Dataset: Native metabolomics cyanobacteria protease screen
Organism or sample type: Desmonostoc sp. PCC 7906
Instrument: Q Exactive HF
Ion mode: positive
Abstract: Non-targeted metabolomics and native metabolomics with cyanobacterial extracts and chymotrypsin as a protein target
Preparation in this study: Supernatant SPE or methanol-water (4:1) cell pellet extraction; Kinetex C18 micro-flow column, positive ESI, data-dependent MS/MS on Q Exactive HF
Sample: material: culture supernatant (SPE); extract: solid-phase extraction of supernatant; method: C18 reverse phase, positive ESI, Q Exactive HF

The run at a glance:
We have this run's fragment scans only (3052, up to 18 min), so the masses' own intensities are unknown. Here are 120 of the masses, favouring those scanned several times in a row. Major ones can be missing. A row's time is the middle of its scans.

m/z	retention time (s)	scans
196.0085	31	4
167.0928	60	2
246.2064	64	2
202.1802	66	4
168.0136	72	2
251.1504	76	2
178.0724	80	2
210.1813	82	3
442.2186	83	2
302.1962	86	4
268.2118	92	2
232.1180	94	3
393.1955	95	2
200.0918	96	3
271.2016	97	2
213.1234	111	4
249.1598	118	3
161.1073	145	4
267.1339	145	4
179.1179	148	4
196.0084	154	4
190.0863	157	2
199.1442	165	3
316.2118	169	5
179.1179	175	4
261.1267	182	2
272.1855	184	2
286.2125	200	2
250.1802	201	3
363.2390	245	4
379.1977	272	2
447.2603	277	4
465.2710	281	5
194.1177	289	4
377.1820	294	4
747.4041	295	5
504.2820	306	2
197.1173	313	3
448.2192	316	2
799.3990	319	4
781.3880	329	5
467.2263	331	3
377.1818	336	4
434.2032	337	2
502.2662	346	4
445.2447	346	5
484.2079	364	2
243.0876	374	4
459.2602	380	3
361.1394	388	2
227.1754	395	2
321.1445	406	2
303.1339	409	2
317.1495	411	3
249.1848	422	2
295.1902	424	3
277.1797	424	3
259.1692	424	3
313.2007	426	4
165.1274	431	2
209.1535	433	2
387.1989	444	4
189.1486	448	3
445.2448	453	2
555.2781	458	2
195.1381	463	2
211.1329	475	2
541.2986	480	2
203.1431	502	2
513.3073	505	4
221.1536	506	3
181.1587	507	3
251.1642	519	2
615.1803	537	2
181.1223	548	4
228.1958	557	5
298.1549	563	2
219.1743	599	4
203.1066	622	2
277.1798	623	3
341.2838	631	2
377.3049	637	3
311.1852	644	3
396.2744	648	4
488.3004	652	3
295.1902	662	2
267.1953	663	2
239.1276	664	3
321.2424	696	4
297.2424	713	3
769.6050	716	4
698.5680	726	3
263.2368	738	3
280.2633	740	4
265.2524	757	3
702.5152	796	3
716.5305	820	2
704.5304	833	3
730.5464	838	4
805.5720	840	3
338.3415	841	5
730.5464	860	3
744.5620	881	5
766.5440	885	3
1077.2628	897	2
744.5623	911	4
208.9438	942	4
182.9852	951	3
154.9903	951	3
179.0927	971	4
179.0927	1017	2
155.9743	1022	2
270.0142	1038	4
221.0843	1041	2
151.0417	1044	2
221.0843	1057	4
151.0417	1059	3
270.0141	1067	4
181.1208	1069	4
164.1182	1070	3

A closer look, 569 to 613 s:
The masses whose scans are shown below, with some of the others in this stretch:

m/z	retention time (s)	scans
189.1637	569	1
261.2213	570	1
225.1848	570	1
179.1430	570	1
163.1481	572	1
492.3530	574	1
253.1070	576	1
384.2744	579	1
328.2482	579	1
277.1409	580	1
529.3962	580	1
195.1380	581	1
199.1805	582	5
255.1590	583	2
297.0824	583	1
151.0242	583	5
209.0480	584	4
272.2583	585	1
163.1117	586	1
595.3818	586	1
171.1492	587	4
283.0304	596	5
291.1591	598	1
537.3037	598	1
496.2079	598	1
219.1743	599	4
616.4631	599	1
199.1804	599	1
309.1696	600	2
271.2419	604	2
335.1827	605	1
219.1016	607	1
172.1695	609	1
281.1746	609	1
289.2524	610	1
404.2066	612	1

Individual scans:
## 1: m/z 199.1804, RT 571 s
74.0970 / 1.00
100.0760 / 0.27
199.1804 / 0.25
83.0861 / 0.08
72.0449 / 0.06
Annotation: Likely formula C11H22N2O ([M+H]+, ion C11H23N2O+). (p = 0.96).
Chance of each structure for C11H22N2O [M+H]+:
- 0.20 3-cyclohexyl-1,1-diethylurea, CCN(CC)C(=O)NC1CCCCC1
- 0.80 none of these
Fragment ions:
- 72.0449 C3H6NO+
- 74.0970 C4H12N+
- 83.0861 C6H11+
- 100.0760 C5H10NO+
- 199.1804 precursor

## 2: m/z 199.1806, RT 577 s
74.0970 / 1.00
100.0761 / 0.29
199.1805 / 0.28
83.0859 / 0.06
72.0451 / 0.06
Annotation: Likely formula C11H22N2O ([M+H]+, ion C11H23N2O+). (p = 0.96).
Chance of each structure for C11H22N2O [M+H]+:
- 0.20 3-cyclohexyl-1,1-diethylurea, CCN(CC)C(=O)NC1CCCCC1
- 0.80 none of these
Fragment ions:
- 72.0451 C3H6NO+
- 74.0970 C4H12N+
- 83.0859 C6H11+
- 100.0761 C5H10NO+
- 199.1805 precursor

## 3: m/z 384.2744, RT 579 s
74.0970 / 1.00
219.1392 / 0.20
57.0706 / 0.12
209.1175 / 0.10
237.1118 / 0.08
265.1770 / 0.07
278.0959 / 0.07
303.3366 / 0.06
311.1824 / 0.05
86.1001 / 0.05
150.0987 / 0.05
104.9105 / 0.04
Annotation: Fragments with one fitting formula: 74.0970 C4H12N+. Formula candidates: C21H38NO5+ 0.34.

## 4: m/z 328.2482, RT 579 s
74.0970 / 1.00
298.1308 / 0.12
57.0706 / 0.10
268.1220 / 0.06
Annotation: Composition C18H34NO4+; not identified further. (p = 0.94).
Fragment ions:
- 57.0706 C4H9+
- 74.0970 C4H12N+

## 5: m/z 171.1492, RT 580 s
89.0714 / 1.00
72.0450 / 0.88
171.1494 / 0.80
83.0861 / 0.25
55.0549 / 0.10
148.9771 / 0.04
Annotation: Likely formula C9H18N2O ([M+H]+, ion C9H19N2O+). (p = 0.90).
Chance of each structure for C9H18N2O [M+H]+:
- 0.28 3-Cyclohexyl-1,1-dimethylurea, CN(C)C(=O)NC1CCCCC1
- 0.72 none of these
Fragment ions:
- 55.0549 C4H7+
- 72.0450 C3H6NO+
- 83.0861 C6H11+
- 89.0714 C3H9N2O+
- 171.1494 precursor

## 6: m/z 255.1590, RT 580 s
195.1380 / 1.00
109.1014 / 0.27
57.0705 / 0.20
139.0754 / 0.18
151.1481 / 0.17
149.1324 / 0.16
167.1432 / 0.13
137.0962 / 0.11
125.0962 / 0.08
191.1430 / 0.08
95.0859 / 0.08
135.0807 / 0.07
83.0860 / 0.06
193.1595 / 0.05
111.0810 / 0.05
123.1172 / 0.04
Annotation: Composition C14H23O4+; not identified further. (p = 0.99).
Fragment ions:
- 57.0705 C4H9+
- 83.0860 C6H11+
- 95.0859 C7H11+
- 109.1014 C8H13+
- 111.0810 C7H11O+
- 123.1172 C9H15+
- 125.0962 C8H13O+
- 135.0807 C9H11O+
- 137.0962 C9H13O+
- 139.0754 C8H11O2+
- 149.1324 C11H17+
- 151.1481 C11H19+
- 167.1432 C11H19O+
- 191.1430 C13H19O+
- 193.1595 C13H21O+
- 195.1380 C12H19O2+

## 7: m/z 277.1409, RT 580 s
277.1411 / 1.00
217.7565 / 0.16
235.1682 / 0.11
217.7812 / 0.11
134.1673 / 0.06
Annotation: Composition C14H22NaO4+; not identified further. This ion alone may not settle the call.

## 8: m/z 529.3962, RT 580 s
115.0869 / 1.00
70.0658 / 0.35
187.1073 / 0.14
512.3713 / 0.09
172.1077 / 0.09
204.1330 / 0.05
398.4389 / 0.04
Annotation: Ion formula probably C27H53N4O6+. (p = 0.84).
Fragment ions:
- 70.0658 C4H8N+
- 115.0869 C5H11N2O+
- 172.1077 C7H14N3O2+
- 187.1073 C8H15N2O3+
- 512.3713 C27H50N3O6+

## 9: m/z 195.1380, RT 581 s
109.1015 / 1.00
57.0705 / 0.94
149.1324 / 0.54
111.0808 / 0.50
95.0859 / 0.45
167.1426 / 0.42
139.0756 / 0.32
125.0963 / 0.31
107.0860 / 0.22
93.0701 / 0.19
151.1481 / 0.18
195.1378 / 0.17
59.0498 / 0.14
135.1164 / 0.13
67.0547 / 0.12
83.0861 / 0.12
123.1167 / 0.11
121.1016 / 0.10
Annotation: Composition C12H19O2+; not identified further. (p = 1.00).
Fragment ions:
- 57.0705 C4H9+
- 59.0498 C3H7O+
- 67.0547 C5H7+
- 83.0861 C6H11+
- 93.0701 C7H9+
- 95.0859 C7H11+
- 107.0860 C8H11+
- 109.1015 C8H13+
- 111.0808 C7H11O+
- 121.1016 C9H13+
- 123.1167 C9H15+
- 125.0963 C8H13O+
- 135.1164 C10H15+
- 139.0756 C8H11O2+
- 149.1324 C11H17+
- 151.1481 C11H19+
- 167.1426 C11H19O+
- 195.1378 precursor

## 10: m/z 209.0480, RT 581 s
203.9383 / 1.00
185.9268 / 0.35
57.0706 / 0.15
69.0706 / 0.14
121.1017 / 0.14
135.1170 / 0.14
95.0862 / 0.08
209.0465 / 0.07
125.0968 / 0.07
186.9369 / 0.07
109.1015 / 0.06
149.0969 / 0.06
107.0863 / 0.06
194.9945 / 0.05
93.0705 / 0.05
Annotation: Reads as inorganic or metal-containing ion. This scan alone may not settle the call. (p = 0.78)

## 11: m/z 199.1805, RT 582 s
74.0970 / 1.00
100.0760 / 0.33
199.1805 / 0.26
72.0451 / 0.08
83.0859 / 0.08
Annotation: Likely formula C11H22N2O ([M+H]+, ion C11H23N2O+). (p = 0.96).
Chance of each structure for C11H22N2O [M+H]+:
- 0.20 3-cyclohexyl-1,1-diethylurea, CCN(CC)C(=O)NC1CCCCC1
- 0.80 none of these
Fragment ions:
- 72.0451 C3H6NO+
- 74.0970 C4H12N+
- 83.0859 C6H11+
- 100.0760 C5H10NO+
- 199.1805 precursor

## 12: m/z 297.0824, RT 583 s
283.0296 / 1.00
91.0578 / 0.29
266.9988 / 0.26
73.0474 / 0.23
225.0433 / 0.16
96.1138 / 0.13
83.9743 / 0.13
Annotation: Probably not a sample metabolite as such: iron adduct ion, FeC10H25O4S+. (p = 0.68)

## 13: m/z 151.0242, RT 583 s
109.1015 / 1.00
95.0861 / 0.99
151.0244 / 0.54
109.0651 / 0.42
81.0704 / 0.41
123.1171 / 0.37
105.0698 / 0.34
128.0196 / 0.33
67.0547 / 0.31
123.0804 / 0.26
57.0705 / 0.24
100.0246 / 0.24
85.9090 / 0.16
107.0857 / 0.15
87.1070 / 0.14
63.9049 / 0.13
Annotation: Unassigned.

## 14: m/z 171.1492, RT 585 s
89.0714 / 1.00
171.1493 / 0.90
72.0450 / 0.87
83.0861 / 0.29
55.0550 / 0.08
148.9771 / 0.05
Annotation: Likely formula C9H18N2O ([M+H]+, ion C9H19N2O+). (p = 0.91).
Chance of each structure for C9H18N2O [M+H]+:
- 0.28 3-Cyclohexyl-1,1-dimethylurea, CN(C)C(=O)NC1CCCCC1
- 0.72 none of these
Fragment ions:
- 55.0550 C4H7+
- 72.0450 C3H6NO+
- 83.0861 C6H11+
- 89.0714 C3H9N2O+
- 171.1493 precursor

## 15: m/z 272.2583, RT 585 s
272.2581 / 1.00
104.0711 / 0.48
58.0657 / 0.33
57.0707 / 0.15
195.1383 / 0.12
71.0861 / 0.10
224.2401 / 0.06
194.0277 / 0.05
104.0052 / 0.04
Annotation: [M+H]+ of C16H33NO2; probably 2-(Dodecyldimethylammonio)acetate, CCCCCCCCCCCC[N+](C)(C)CC(=O)[O-] or a near isomer. (p = 0.81). Class: Carboxylic acids and derivatives.
Fragment ions:
- 57.0707 C4H9+
- 58.0657 C3H8N+
- 71.0861 C5H11+
- 104.0711 C4H10NO2+
- 272.2581 precursor

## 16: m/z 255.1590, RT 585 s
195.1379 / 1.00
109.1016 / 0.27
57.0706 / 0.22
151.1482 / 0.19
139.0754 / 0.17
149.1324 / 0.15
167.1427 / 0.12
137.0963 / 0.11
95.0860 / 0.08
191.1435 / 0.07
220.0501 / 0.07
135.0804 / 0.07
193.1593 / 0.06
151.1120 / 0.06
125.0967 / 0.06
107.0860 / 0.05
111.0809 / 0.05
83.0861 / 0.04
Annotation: Likely formula C14H22O4 ([M+H]+, ion C14H23O4+). (p = 0.90).
Fragment ions:
- 57.0706 C4H9+
- 83.0861 C6H11+
- 95.0860 C7H11+
- 107.0860 C8H11+
- 109.1016 C8H13+
- 111.0809 C7H11O+
- 125.0967 C8H13O+
- 135.0804 C9H11O+
- 137.0963 C9H13O+
- 139.0754 C8H11O2+
- 149.1324 C11H17+
- 151.1120 C10H15O+
- 151.1482 C11H19+
- 167.1427 C11H19O+
- 191.1435 C13H19O+
- 193.1593 C13H21O+
- 195.1379 C12H19O2+

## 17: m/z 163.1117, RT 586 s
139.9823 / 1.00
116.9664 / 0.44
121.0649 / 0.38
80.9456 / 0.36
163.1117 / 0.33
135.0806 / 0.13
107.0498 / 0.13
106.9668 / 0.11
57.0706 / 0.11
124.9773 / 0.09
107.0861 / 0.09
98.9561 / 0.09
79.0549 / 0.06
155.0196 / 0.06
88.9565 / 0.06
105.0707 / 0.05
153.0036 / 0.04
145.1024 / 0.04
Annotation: Composition C11H15O+; not identified further. This ion alone may not settle the call. Some main peaks are unassigned, so the spectrum may be mixed.

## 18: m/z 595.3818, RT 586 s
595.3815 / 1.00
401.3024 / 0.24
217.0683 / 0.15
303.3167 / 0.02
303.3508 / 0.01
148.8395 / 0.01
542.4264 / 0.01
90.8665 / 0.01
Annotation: Formula candidates: C31H56NaO9+ 0.38.

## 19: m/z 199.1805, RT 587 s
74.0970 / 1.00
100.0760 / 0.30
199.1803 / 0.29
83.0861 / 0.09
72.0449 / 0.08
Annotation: Likely formula C11H22N2O ([M+H]+, ion C11H23N2O+). (p = 0.96).
Chance of each structure for C11H22N2O [M+H]+:
- 0.20 3-cyclohexyl-1,1-diethylurea, CCN(CC)C(=O)NC1CCCCC1
- 0.80 none of these
Fragment ions:
- 72.0449 C3H6NO+
- 74.0970 C4H12N+
- 83.0861 C6H11+
- 100.0760 C5H10NO+
- 199.1803 precursor

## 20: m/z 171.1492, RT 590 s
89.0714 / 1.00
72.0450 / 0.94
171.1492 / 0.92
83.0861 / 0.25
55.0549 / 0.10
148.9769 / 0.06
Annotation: Likely formula C9H18N2O ([M+H]+, ion C9H19N2O+). (p = 0.90).
Chance of each structure for C9H18N2O [M+H]+:
- 0.28 3-Cyclohexyl-1,1-dimethylurea, CN(C)C(=O)NC1CCCCC1
- 0.72 none of these
Fragment ions:
- 55.0549 C4H7+
- 72.0450 C3H6NO+
- 83.0861 C6H11+
- 89.0714 C3H9N2O+
- 171.1492 precursor

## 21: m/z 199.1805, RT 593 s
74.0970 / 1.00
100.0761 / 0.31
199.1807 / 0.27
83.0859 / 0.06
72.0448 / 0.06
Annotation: Likely formula C11H22N2O ([M+H]+, ion C11H23N2O+). (p = 0.96).
Chance of each structure for C11H22N2O [M+H]+:
- 0.20 3-cyclohexyl-1,1-diethylurea, CCN(CC)C(=O)NC1CCCCC1
- 0.80 none of these
Fragment ions:
- 72.0448 C3H6NO+
- 74.0970 C4H12N+
- 83.0859 C6H11+
- 100.0761 C5H10NO+
- 199.1807 precursor

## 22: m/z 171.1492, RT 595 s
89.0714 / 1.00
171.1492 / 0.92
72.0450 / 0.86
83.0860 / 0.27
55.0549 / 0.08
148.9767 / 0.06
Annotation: Likely formula C9H18N2O ([M+H]+, ion C9H19N2O+). (p = 0.90).
Chance of each structure for C9H18N2O [M+H]+:
- 0.28 3-Cyclohexyl-1,1-dimethylurea, CN(C)C(=O)NC1CCCCC1
- 0.72 none of these
Fragment ions:
- 55.0549 C4H7+
- 72.0450 C3H6NO+
- 83.0860 C6H11+
- 89.0714 C3H9N2O+
- 171.1492 precursor

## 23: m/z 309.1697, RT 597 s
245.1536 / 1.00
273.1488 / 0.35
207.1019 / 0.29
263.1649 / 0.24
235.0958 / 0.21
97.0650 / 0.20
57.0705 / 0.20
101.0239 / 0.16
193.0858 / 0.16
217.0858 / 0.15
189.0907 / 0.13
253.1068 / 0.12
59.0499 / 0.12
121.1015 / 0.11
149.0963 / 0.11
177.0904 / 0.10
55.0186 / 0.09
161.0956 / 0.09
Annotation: Composition C17H25O5+; not identified further. (p = 0.99).
Fragment ions:
- 55.0186 C3H3O+
- 57.0705 C4H9+
- 59.0499 C3H7O+
- 97.0650 C6H9O+
- 101.0239 C4H5O3+
- 121.1015 C9H13+
- 149.0963 C10H13O+
- 161.0956 C11H13O+
- 189.0907 C12H13O2+
- 193.0858 C11H13O3+
- 207.1019 C12H15O3+
- 245.1536 C16H21O2+
- 253.1068 C13H17O5+
- 263.1649 C16H23O3+
- 273.1488 C17H21O3+

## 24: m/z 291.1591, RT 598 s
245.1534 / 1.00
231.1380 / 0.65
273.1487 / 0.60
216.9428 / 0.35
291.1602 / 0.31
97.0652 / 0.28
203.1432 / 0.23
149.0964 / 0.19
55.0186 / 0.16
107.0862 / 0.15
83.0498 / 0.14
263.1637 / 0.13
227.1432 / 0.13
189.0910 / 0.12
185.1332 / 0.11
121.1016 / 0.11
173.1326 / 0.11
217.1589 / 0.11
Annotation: Composition C17H23O4+; not identified further. (p = 1.00).
Fragment ions:
- 55.0186 C3H3O+
- 83.0498 C5H7O+
- 97.0652 C6H9O+
- 107.0862 C8H11+
- 121.1016 C9H13+
- 149.0964 C10H13O+
- 173.1326 C13H17+
- 185.1332 C14H17+
- 189.0910 C12H13O2+
- 203.1432 C14H19O+
- 217.1589 C15H21O+
- 227.1432 C16H19O+
- 231.1380 C15H19O2+
- 245.1534 C16H21O2+
- 273.1487 C17H21O3+
- 291.1602 precursor

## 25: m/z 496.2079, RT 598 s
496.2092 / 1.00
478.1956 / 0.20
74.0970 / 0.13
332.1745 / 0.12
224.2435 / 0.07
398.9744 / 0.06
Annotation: Ion formula probably C26H30N3O7+. This scan alone may not settle the call.

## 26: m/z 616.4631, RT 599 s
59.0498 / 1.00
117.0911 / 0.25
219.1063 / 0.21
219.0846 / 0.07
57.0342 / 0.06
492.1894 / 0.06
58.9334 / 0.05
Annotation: [M+NH4]+ of C30H62O11; best candidate, uncertain: PPG (10), CC(O)COC(C)COC(C)COC(C)COC(C)COC(C)COC(C)COC(C)COC(C)COC(C)CO. (p = 0.55). Class: Organooxygen compounds.
Chance of each structure for C30H62O11 [M+NH4]+:
- 0.55 PPG (10), CC(O)COC(C)COC(C)COC(C)COC(C)COC(C)COC(C)COC(C)COC(C)COC(C)CO
- 0.09 CC(O)COC(C)COC(C)COC(C)COC(C)COCC(C)OCC(C)OCC(C)OCC(C)OCC(C)O
- 0.36 none of these
Fragment ions:
- 57.0342 C3H5O+
- 59.0498 C3H7O+
- 117.0911 C6H13O2+

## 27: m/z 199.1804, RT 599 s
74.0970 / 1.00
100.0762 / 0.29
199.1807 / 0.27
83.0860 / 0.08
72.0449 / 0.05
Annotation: Likely formula C11H22N2O ([M+H]+, ion C11H23N2O+). (p = 0.96).
Chance of each structure for C11H22N2O [M+H]+:
- 0.20 3-cyclohexyl-1,1-diethylurea, CCN(CC)C(=O)NC1CCCCC1
- 0.80 none of these
Fragment ions:
- 72.0449 C3H6NO+
- 74.0970 C4H12N+
- 83.0860 C6H11+
- 100.0762 C5H10NO+
- 199.1807 precursor

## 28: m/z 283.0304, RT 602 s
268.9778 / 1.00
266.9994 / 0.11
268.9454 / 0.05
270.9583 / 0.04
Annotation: Reads as inorganic or metal-containing ion. (p = 0.80)

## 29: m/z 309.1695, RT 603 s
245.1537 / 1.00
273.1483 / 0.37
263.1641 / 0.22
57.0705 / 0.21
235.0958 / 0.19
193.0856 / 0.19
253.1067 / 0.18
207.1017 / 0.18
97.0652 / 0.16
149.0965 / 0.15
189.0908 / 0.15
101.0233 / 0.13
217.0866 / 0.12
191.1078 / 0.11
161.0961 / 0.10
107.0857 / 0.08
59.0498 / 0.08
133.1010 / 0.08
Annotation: Composition C17H25O5+; not identified further. (p = 0.99).
Fragment ions:
- 57.0705 C4H9+
- 59.0498 C3H7O+
- 97.0652 C6H9O+
- 101.0233 C4H5O3+
- 107.0857 C8H11+
- 133.1010 C10H13+
- 149.0965 C10H13O+
- 161.0961 C11H13O+
- 189.0908 C12H13O2+
- 191.1078 C12H15O2+
- 193.0856 C11H13O3+
- 207.1017 C12H15O3+
- 245.1537 C16H21O2+
- 263.1641 C16H23O3+
- 273.1483 C17H21O3+

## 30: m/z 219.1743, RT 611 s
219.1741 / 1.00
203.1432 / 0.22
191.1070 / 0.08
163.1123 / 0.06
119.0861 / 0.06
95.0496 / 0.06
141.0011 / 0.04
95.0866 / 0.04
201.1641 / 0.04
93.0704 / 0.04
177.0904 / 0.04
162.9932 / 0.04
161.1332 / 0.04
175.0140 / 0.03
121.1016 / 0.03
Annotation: Composition C15H23O+; not identified further. (p = 0.98).
Fragment ions:
- 93.0704 C7H9+
- 95.0496 C6H7O+
- 95.0866 C7H11+
- 119.0861 C9H11+
- 121.1016 C9H13+
- 161.1332 C12H17+
- 163.1123 C11H15O+
- 201.1641 C15H21+
- 203.1432 C14H19O+
- 219.1741 precursor

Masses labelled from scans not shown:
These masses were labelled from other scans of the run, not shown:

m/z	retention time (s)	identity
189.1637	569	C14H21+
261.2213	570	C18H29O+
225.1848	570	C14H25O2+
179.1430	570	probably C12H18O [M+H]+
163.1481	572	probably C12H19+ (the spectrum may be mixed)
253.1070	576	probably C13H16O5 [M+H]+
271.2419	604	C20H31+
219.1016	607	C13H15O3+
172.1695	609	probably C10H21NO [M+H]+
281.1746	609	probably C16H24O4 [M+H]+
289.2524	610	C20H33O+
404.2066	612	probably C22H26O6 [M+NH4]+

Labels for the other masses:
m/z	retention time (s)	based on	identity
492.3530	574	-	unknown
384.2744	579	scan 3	unknown
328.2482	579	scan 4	C18H34NO4+
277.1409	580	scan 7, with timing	probably [M+Na]+ of the molecule that gives 255.1590 (C14H22O4)
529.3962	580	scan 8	tentatively C27H53N4O6+
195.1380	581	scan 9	C12H19O2+
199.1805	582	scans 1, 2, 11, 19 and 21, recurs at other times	probably C11H22N2O [M+H]+ (perhaps background, or a peak's tail)
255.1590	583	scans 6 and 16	probably C14H22O4 [M+H]+
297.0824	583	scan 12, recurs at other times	probably an iron adduct ion (perhaps background, or a peak's tail)
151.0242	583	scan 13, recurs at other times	unknown (perhaps background, or a peak's tail)
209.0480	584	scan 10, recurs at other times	probably an inorganic or metal-containing ion (perhaps background, or a peak's tail)
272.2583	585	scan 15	likely 2-(Dodecyldimethylammonio)acetate or an isomer, C16H33NO2 [M+H]+, usually a lab contaminant
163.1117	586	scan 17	probably C11H15O+ (the spectrum may be mixed)
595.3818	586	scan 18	unknown
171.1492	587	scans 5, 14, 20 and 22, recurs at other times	probably C9H18N2O [M+H]+ (perhaps background, or a peak's tail)
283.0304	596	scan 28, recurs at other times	probably an inorganic or metal-containing ion (perhaps background, or a peak's tail)
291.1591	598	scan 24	C17H23O4+
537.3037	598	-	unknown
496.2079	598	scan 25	tentatively C26H30N3O7+
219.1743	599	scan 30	C15H23O+
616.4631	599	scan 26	tentatively PPG (10), C30H62O11 [M+NH4]+, usually a lab contaminant
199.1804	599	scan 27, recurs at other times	probably C11H22N2O [M+H]+ (perhaps background, or a peak's tail)
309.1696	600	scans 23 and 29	C17H25O5+
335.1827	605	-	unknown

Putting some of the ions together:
- At 583 s, 2 masses probably come from one molecule, C14H22O4: 255.1590 [M+H]+ and 277.1409 [M+Na]+.